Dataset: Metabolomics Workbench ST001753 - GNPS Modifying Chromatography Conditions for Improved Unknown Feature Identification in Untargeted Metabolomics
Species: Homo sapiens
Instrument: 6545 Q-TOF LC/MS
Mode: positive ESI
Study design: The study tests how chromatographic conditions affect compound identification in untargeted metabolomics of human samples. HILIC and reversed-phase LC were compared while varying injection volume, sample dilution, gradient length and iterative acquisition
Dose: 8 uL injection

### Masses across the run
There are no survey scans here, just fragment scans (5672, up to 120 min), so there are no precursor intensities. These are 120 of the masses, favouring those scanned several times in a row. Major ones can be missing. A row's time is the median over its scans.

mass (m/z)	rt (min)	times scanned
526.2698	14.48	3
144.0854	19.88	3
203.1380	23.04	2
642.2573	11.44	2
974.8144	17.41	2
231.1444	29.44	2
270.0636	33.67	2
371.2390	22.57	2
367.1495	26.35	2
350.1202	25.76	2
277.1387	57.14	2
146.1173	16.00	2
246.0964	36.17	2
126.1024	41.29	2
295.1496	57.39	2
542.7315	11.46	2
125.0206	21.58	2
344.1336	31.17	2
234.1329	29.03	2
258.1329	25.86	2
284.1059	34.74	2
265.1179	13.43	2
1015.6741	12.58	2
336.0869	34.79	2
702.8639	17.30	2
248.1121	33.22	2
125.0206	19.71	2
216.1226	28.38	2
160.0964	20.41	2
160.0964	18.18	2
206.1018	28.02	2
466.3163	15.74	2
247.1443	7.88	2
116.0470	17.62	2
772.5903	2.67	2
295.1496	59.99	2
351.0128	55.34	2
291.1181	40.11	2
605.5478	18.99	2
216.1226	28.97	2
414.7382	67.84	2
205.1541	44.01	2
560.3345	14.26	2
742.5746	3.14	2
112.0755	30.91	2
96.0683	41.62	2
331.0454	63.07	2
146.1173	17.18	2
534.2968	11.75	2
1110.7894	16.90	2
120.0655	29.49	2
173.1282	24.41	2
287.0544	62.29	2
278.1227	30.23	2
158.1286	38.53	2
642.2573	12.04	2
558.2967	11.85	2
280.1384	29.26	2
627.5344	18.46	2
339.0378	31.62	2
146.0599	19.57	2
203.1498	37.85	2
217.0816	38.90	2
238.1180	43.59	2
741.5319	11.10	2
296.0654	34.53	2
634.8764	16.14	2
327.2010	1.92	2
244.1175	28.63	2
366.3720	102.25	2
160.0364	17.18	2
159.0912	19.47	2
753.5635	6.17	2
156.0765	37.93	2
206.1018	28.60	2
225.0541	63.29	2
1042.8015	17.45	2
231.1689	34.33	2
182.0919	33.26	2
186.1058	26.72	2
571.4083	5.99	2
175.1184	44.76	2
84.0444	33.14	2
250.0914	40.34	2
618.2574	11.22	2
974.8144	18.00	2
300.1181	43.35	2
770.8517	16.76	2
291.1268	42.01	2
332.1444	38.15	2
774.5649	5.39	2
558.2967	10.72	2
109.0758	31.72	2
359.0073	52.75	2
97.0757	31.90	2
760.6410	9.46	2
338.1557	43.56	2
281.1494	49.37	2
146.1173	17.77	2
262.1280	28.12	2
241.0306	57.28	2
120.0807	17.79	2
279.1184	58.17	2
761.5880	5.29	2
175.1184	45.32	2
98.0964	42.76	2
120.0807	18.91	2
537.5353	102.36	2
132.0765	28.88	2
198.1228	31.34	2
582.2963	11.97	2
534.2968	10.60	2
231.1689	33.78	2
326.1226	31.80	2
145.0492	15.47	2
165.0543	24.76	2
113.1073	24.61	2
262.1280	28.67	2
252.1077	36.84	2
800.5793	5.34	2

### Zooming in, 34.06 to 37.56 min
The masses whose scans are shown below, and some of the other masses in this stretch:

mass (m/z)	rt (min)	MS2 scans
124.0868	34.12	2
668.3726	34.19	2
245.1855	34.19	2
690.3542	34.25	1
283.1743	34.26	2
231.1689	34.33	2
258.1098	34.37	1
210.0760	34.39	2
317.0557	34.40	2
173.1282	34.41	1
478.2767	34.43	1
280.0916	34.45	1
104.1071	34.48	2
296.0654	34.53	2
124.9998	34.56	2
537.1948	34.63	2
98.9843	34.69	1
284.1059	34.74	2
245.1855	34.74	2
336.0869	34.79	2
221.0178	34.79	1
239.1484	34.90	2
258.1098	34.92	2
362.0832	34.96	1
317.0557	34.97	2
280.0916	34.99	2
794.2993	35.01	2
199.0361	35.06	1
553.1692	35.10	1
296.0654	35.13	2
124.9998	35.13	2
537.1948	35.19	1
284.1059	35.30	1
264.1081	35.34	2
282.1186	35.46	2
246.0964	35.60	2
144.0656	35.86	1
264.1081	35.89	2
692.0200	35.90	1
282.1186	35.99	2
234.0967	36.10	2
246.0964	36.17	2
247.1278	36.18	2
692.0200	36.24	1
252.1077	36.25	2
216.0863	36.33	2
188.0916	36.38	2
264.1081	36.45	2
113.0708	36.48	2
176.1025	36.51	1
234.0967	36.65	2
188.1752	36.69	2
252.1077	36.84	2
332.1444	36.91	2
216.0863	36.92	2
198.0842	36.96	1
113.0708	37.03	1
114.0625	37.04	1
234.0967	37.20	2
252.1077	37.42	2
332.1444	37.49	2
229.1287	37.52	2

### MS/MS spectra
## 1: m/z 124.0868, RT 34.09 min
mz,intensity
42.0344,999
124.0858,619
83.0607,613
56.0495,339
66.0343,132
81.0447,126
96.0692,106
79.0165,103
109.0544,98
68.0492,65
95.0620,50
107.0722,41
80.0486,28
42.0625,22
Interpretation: Ion formula C6H10N3+; adduct and structure open.
Peaks: m/z 42.0344 C2H4N+ loss of C4H6N2; m/z 56.0495 C3H6N+ loss of C3H4N2; m/z 66.0343 C4H4N+ loss of C2H6N2; m/z 68.0492 C4H6N+ loss of C2H4N2; m/z 81.0447 C4H5N2+ loss of C2H5N; m/z 83.0607 C4H7N2+ loss of C2H3N; m/z 124.0858 C6H10N3+ (precursor)

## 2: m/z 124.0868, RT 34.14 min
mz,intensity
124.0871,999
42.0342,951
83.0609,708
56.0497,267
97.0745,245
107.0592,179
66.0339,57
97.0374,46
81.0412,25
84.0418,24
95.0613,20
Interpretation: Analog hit: 2,3,5-Trimethylpyrazine | Cc1cnc(C)c(C)n1 | [M+H]+ | delta +0.9952 | +N -CH. Formula C6H9N3, [M+H]+. The formula is firmer than the structure.
Peaks: m/z 42.0342 C2H4N+ loss of C4H6N2; m/z 56.0497 C3H6N+ loss of C3H4N2; m/z 66.0339 C4H4N+ loss of C2H6N2; m/z 83.0609 C4H7N2+ loss of C2H3N; m/z 95.0613 C5H7N2+ loss of CH3N; m/z 107.0592 C6H7N2+ loss of NH3; m/z 124.0871 C6H10N3+ (precursor)

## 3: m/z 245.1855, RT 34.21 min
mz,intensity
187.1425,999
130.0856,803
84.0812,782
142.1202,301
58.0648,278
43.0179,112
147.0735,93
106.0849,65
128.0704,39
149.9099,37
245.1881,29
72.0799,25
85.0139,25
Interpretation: Likely formula C12H24N2O3 ([M+H]+, ion C12H25N2O3+). Class: Carboxylic acids and derivatives.
Ranked candidates for C12H24N2O3 [M+H]+: CC(=O)CC(C)(C)NCCCCC(N)C(=O)O (in silico), p=0.13; none of these, p=0.87
Peaks: m/z 43.0179 C2H3O+; m/z 58.0648 C3H8N+; m/z 84.0812 C5H10N+; m/z 130.0856 C6H12NO2+; m/z 245.1881 C12H25N2O3+ (precursor)

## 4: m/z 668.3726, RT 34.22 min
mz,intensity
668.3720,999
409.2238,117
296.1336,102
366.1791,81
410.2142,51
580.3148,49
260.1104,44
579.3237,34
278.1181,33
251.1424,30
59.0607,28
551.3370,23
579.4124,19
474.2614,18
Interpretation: Likely formula C29H49N9O9 ([M+H]+, ion C29H50N9O9+). A better scan would help confirm this.
Peaks: m/z 59.0607 C2H7N2+; m/z 251.1424 C18H19O+; m/z 260.1104 C7H14N7O4+; m/z 551.3370 C23H47N6O9+; m/z 579.3237 C26H43N8O7+ loss of C3H7NO2; m/z 668.3720 C29H50N9O9+ (precursor)

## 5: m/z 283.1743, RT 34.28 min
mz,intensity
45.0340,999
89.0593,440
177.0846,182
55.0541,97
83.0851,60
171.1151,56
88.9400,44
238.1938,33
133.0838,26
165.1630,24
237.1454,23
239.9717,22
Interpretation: Tentatively Hexaethylene glycol, OCCOCCOCCOCCOCCOCCO (C12H26O7, [M+H]+).
Ranked candidates for C12H26O7 [M+H]+: Hexaethylene glycol, OCCOCCOCCOCCOCCOCCO, p=0.68; none of these, p=0.32
Peaks: m/z 45.0340 C2H5O+; m/z 55.0541 C4H7+; m/z 83.0851 C6H11+; m/z 89.0593 C4H9O2+

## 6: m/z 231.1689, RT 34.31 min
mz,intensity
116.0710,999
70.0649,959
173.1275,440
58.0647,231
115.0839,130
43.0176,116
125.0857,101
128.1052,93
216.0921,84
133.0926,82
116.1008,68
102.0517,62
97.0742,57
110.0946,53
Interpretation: Ion formula C11H23N2O3+; adduct and structure open.
Peaks: m/z 43.0176 C2H3O+; m/z 58.0647 C3H8N+; m/z 70.0649 C4H8N+; m/z 116.0710 C5H10NO2+; m/z 173.1275 C8H17N2O2+ loss of C3H6O

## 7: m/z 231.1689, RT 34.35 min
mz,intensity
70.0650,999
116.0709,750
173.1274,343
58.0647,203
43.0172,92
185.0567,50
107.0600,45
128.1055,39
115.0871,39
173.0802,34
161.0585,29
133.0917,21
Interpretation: Ion formula C11H23N2O3+; adduct and structure open.
Peaks: m/z 43.0172 C2H3O+; m/z 58.0647 C3H8N+; m/z 70.0650 C4H8N+; m/z 107.0600 C6H7N2+; m/z 116.0709 C5H10NO2+; m/z 173.1274 C8H17N2O2+ loss of C3H6O

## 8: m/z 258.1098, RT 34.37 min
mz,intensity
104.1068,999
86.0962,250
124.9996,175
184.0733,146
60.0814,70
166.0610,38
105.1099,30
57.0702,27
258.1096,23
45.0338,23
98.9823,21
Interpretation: [M+H]+ of Glycero-3-phosphocholine (C8H20NO6P); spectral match. C[N+](C)(C)CCOP(=O)([O-])OCC(O)CO.
Peaks: m/z 45.0338 C2H5O+; m/z 60.0814 C3H10N+; m/z 86.0962 C5H12N+; m/z 104.1068 C5H14NO+; m/z 124.9996 C2H6O4P+; m/z 184.0733 C5H15NO4P+ loss of C3H6O2; m/z 258.1096 C8H21NO6P+ (precursor)

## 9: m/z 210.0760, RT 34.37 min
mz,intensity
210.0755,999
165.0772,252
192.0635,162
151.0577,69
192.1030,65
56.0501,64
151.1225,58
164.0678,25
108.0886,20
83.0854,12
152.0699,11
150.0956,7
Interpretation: Best ion formula, uncertain: C10H12NO4+. The call may need more than this one scan.

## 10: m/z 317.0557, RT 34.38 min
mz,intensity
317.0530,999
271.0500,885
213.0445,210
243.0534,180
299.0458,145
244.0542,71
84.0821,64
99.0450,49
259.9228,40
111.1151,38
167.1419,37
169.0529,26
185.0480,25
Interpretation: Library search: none. Ranked ion formulas (unconfirmed): C12H15Cl2N4O2+, score 0.22. Precursor loses H2O to 299.0458, CH2O2 to 271.0500. By mass alone: 99.0450 C5H7O2+.

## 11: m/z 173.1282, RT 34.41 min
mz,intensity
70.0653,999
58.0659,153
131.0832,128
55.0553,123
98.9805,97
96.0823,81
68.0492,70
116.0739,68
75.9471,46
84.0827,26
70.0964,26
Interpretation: Likely formula C8H16N2O2 ([M+H]+, ion C8H17N2O2+).
Peaks: m/z 58.0659 C3H8N+; m/z 68.0492 C4H6N+; m/z 70.0653 C4H8N+

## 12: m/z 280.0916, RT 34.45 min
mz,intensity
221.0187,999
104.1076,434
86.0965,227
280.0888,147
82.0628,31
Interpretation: Best structure, with high confidence: Glycero-3-phosphocholine, C[N+](C)(C)CCOP(=O)([O-])OCC(O)CO (C8H20NO6P, [M+Na]+).
Ranked candidates for C8H20NO6P [M+Na]+: Glycero-3-phosphocholine, C[N+](C)(C)CCOP(=O)([O-])OCC(O)CO, p=0.98; none of these, p=0.02
Peaks: m/z 86.0965 C5H12N+; m/z 104.1076 C5H14NO+ choline; m/z 221.0187 C5H11NaO6P+ (piece *CCOP(=O)([O-])OCC(O)CO); m/z 280.0888 C8H20NNaO6P+ (precursor)

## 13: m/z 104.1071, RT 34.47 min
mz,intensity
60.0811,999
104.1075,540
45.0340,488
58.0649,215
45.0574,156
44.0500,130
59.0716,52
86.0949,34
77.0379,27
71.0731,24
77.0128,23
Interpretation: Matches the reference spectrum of Choline. Formula C5H14NO, ion [M]+, structure C[N+](C)(C)CCO.
Peaks: m/z 44.0500 C2H6N+ loss of C3H8O; m/z 45.0340 C2H5O+ loss of C3H9N; m/z 58.0649 C3H8N+ dimethyliminium; m/z 60.0811 C3H10N+ protonated trimethylamine; m/z 104.1075 C5H14NO+ (precursor)

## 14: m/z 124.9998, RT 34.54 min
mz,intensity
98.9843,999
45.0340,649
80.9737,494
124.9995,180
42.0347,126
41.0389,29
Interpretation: Ion formula C2H6O4P+; adduct and structure open. Possibly formed in the source.
Peaks: m/z 45.0340 C2H5O+ loss of HPO3; m/z 80.9737 H2O3P+ loss of C2H4O; m/z 98.9843 H4O4P+ loss of C2H2; m/z 124.9995 C2H6O4P+ (precursor)

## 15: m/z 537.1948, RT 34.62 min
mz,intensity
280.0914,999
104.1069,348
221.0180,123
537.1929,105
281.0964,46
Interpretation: Ion formula C16H40N2NaO12P2+; adduct and structure open. Class: Glycerophospholipids.
Peaks: m/z 104.1069 C5H14NO+; m/z 280.0914 C8H20NNaO6P+; m/z 537.1929 C16H40N2NaO12P2+ (precursor)

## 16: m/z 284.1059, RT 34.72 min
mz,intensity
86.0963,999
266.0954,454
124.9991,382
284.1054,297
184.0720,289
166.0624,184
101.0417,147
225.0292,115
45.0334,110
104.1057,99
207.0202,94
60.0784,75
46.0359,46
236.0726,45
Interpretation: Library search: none. Ranked ion formulas (unconfirmed): C12H18N3O3S+, score 0.80. Top candidate: [M+H]+ of C12H17N3O3S. Assuming C12H18N3O3S+: peaks explained: 266.0954 C12H16N3O2S+, 184.0720 C7H10N3O3+, 124.9991 C4HN2O3+, 101.0417 C5H9S+, 86.0963 C5H12N+, 45.0334 C2H5O+. Precursor loses H2O to 266.0954.

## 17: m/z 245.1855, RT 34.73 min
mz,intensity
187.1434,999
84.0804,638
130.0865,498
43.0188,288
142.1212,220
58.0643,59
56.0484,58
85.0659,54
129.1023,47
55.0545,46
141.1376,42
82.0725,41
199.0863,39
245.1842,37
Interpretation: Likely formula C12H24N2O3 ([M+H]+, ion C12H25N2O3+). Class: Carboxylic acids and derivatives.
Ranked candidates for C12H24N2O3 [M+H]+: CC(=O)CC(C)(C)NCCCCC(N)C(=O)O (in silico), p=0.13; none of these, p=0.87
Peaks: m/z 43.0188 C2H3O+; m/z 55.0545 C4H7+; m/z 56.0484 C3H6N+; m/z 58.0643 C3H8N+; m/z 84.0804 C5H10N+; m/z 129.1023 C6H13N2O+; m/z 130.0865 C6H12NO2+; m/z 141.1376 C8H17N2+; m/z 187.1434 C9H19N2O2+ loss of C3H6O; m/z 245.1842 C12H25N2O3+ (precursor)

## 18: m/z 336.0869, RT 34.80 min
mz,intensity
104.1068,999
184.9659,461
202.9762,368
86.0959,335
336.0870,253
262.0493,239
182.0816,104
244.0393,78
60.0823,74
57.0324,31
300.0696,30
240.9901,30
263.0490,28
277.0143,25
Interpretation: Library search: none. Ranked ion formulas (unconfirmed): C14H19NNaO5S+, score 0.09. By mass alone: 104.1068 C5H14NO+, 86.0959 C5H12N+.

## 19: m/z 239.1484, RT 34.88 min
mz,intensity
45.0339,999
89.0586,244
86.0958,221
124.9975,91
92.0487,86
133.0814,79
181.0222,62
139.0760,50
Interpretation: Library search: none. Formula: undetermined. By mass alone: 92.0487 C6H6N+, 89.0586 C4H9O2+, 86.0958 C5H12N+, 45.0339 C2H5O+.

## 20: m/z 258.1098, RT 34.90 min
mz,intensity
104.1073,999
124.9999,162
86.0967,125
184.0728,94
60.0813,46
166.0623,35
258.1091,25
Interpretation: [M+H]+ of Glycero-3-phosphocholine (C8H20NO6P); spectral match. C(C[N+](C)(C)C)OP(=O)([O-])OCC(O)CO.
Peaks: m/z 60.0813 C3H10N+; m/z 86.0967 C5H12N+; m/z 104.1073 C5H14NO+; m/z 124.9999 C2H6O4P+; m/z 166.0623 C5H13NO3P+ loss of C3H8O3; m/z 184.0728 C5H15NO4P+ loss of C3H6O2; m/z 258.1091 C8H21NO6P+ (precursor)

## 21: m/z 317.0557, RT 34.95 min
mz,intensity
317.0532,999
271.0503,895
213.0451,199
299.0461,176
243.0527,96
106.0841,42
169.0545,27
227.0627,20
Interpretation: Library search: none. Ranked ion formulas (unconfirmed): C13H14N2NaO4S+, score 0.18. Precursor loses H2O to 299.0461, CH2O2 to 271.0503.

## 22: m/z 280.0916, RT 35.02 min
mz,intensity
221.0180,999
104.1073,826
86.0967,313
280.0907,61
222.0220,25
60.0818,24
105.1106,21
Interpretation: Glycero-3-phosphocholine, C8H20NO6P, [M+Na]+, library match (level 2). SMILES C[N+](C)(C)CCOP(=O)([O-])OCC(O)CO.
Peaks: m/z 86.0967 C5H12N+; m/z 104.1073 C5H14NO+ choline; m/z 221.0180 C5H11NaO6P+ (piece *CCOP(=O)([O-])OCC(O)CO); m/z 280.0907 C8H20NNaO6P+ (precursor)

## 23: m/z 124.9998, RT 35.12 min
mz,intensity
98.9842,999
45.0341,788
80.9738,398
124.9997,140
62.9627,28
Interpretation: Ion formula C2H6O4P+; adduct and structure open. Possibly formed in the source.
Peaks: m/z 45.0341 C2H5O+ loss of HPO3; m/z 80.9738 H2O3P+ loss of C2H4O; m/z 98.9842 H4O4P+ loss of C2H2; m/z 124.9997 C2H6O4P+ (precursor)

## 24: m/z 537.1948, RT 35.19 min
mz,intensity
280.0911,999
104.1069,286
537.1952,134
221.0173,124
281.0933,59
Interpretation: Ion formula C16H40N2NaO12P2+; adduct and structure open.
Peaks: m/z 104.1069 C5H14NO+; m/z 280.0911 C8H20NNaO6P+; m/z 537.1952 C16H40N2NaO12P2+ (precursor)

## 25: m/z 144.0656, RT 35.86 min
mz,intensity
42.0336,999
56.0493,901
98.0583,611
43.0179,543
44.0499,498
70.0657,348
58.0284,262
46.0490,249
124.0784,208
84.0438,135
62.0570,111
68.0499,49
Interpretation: Ion formula C6H10NO3+; adduct and structure open.
Peaks: m/z 42.0336 C2H4N+; m/z 43.0179 C2H3O+; m/z 44.0499 C2H6N+; m/z 56.0493 C3H6N+ loss of C3H4O3; m/z 58.0284 C2H4NO+ loss of C4H6O2; m/z 68.0499 C4H6N+ loss of C2H4O3; m/z 70.0657 C4H8N+ loss of C2H2O3; m/z 84.0438 C4H6NO+ loss of C2H4O2

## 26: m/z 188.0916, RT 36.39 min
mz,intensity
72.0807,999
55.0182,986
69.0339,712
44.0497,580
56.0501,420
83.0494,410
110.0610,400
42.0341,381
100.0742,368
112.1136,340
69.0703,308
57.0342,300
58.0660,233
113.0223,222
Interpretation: Likely formula C8H13NO4 ([M+H]+, ion C8H14NO4+).
Peaks: m/z 42.0341 C2H4N+; m/z 44.0497 C2H6N+; m/z 55.0182 C3H3O+; m/z 56.0501 C3H6N+; m/z 57.0342 C3H5O+; m/z 58.0660 C3H8N+; m/z 69.0339 C4H5O+; m/z 69.0703 C5H9+; m/z 72.0807 C4H10N+; m/z 83.0494 C5H7O+; m/z 113.0223 C5H5O3+ loss of C3H9NO

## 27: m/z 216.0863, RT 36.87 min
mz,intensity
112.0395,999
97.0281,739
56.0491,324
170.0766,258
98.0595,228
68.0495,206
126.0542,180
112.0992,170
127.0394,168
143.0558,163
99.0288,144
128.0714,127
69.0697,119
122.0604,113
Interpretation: Ion formula C9H14NO5+; adduct and structure open.
Peaks: m/z 56.0491 C3H6N+; m/z 68.0495 C4H6N+; m/z 69.0697 C5H9+; m/z 97.0281 C5H5O2+; m/z 98.0595 C5H8NO+; m/z 112.0395 C5H6NO2+; m/z 122.0604 C7H8NO+ loss of C2H6O4; m/z 126.0542 C6H8NO2+ loss of C3H6O3; m/z 127.0394 C6H7O3+ loss of C3H7NO2; m/z 128.0714 C6H10NO2+ loss of C3H4O3

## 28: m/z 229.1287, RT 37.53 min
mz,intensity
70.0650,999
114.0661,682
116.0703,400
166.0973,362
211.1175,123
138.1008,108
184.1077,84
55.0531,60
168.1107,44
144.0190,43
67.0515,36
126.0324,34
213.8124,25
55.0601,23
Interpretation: Formula C9H16N4O3, ion [M+H]+. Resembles N(delta)-(5-Methyl-4-oxo-2-imidazolin-2-yl)ornithine (C(N)(CCCNC1=NC(C)C(=O)N1)C(=O)O) but not peak for peak; possibly an isomer. The spectrum does not separate it from Cc1[nH]c(NCCCC(N)C(=O)O)nc1O.
Peaks: m/z 70.0650 C4H8N+; m/z 114.0661 C4H8N3O+; m/z 116.0703 C5H10NO2+; m/z 166.0973 C8H12N3O+ loss of CH5NO2; m/z 184.1077 C8H14N3O2+ loss of CH3NO; m/z 211.1175 C9H15N4O2+ loss of H2O

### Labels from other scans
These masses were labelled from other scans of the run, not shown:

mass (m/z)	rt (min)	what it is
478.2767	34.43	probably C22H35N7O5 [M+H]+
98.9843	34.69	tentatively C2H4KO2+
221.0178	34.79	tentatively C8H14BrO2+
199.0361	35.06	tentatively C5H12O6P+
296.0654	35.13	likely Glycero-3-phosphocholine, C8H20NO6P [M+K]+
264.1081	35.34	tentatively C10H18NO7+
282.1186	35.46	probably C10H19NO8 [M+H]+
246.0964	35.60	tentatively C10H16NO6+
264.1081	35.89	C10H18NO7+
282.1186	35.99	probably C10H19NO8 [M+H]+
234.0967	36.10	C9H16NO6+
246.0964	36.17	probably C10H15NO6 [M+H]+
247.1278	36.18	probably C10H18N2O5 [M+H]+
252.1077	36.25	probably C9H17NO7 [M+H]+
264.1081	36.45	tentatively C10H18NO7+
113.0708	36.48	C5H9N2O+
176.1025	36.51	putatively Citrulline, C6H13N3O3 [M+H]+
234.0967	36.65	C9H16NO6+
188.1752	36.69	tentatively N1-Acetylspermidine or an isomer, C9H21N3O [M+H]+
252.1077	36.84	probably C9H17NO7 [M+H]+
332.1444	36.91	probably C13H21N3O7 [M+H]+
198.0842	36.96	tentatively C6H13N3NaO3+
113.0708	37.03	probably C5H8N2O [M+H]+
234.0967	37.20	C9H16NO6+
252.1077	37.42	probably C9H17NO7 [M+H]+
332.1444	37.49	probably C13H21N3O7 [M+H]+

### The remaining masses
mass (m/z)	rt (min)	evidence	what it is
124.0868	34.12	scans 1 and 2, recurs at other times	probably C6H9N3 [M+H]+ (perhaps background, or a peak's tail)
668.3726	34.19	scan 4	probably C29H49N9O9 [M+H]+
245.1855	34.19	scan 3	probably C12H24N2O3 [M+H]+
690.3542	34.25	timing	probably [M+Na]+ of the molecule that gives 668.3726 (C29H49N9O9)
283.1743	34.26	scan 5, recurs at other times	tentatively Hexaethylene glycol, C12H26O7 [M+H]+, usually a lab contaminant (perhaps background, or a peak's tail)
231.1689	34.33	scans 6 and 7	C11H23N2O3+
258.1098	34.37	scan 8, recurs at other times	putatively Glycero-3-phosphocholine, C8H20NO6P [M+H]+ (perhaps background, or a peak's tail)
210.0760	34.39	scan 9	tentatively C10H12NO4+
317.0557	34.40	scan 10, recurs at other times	unknown (perhaps background, or a peak's tail)
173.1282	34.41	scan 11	probably C8H16N2O2 [M+H]+
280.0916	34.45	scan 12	Glycero-3-phosphocholine, C8H20NO6P [M+Na]+
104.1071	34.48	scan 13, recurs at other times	putatively Choline, C5H14NO [M]+ (perhaps background, or a peak's tail)
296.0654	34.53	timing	probably [M+K]+ of the molecule that gives 280.0916 (Glycero-3-phosphocholine)
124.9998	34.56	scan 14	C2H6O4P+
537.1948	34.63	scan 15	C16H40N2NaO12P2+
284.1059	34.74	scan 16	unknown
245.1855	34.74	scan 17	probably C12H24N2O3 [M+H]+
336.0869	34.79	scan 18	unknown
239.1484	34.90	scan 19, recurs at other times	unknown (perhaps background, or a peak's tail)
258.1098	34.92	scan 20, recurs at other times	putatively Glycero-3-phosphocholine, C8H20NO6P [M+H]+ (perhaps background, or a peak's tail)
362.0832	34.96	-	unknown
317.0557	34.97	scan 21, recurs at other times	unknown (perhaps background, or a peak's tail)
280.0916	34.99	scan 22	putatively Glycero-3-phosphocholine, C8H20NO6P [M+Na]+
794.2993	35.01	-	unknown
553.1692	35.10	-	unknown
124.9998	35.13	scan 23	C2H6O4P+
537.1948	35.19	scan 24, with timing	probably [2M+Na]+ of the molecule that gives 296.0654 (likely Glycero-3-phosphocholine)
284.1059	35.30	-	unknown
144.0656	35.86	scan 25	C6H10NO3+
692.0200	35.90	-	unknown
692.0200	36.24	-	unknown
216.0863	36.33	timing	probably [M+H-2H2O]+ of the molecule that gives 252.1077 (C9H17NO7)
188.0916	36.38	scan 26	probably C8H13NO4 [M+H]+
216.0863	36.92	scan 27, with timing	probably [M+H-2H2O]+ of the molecule that gives 252.1077 (C9H17NO7)
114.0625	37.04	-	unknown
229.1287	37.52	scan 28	tentatively N(delta)-(5-Methyl-4-oxo-2-imidazolin-2-yl)ornithine or an isomer, C9H16N4O3 [M+H]+

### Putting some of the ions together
- At 34.19 min, 2 masses probably come from one molecule, C29H49N9O9: 668.3726 [M+H]+ and 690.3542 [M+Na]+.
- At 34.45 min, 2 masses probably come from one molecule, Glycero-3-phosphocholine (C8H20NO6P): 280.0916 [M+Na]+ and 296.0654 [M+K]+.
- At 35.13 min, 2 masses probably come from one molecule, likely Glycero-3-phosphocholine (C8H20NO6P): 296.0654 [M+K]+ and 537.1948 [2M+Na]+.
- At 36.25 min, 2 masses probably come from one molecule, C9H17NO7: 252.1077 [M+H]+ and 216.0863 [M+H-2H2O]+.
- At 36.84 min, 2 masses probably come from one molecule, C9H17NO7: 252.1077 [M+H]+ and 216.0863 [M+H-2H2O]+.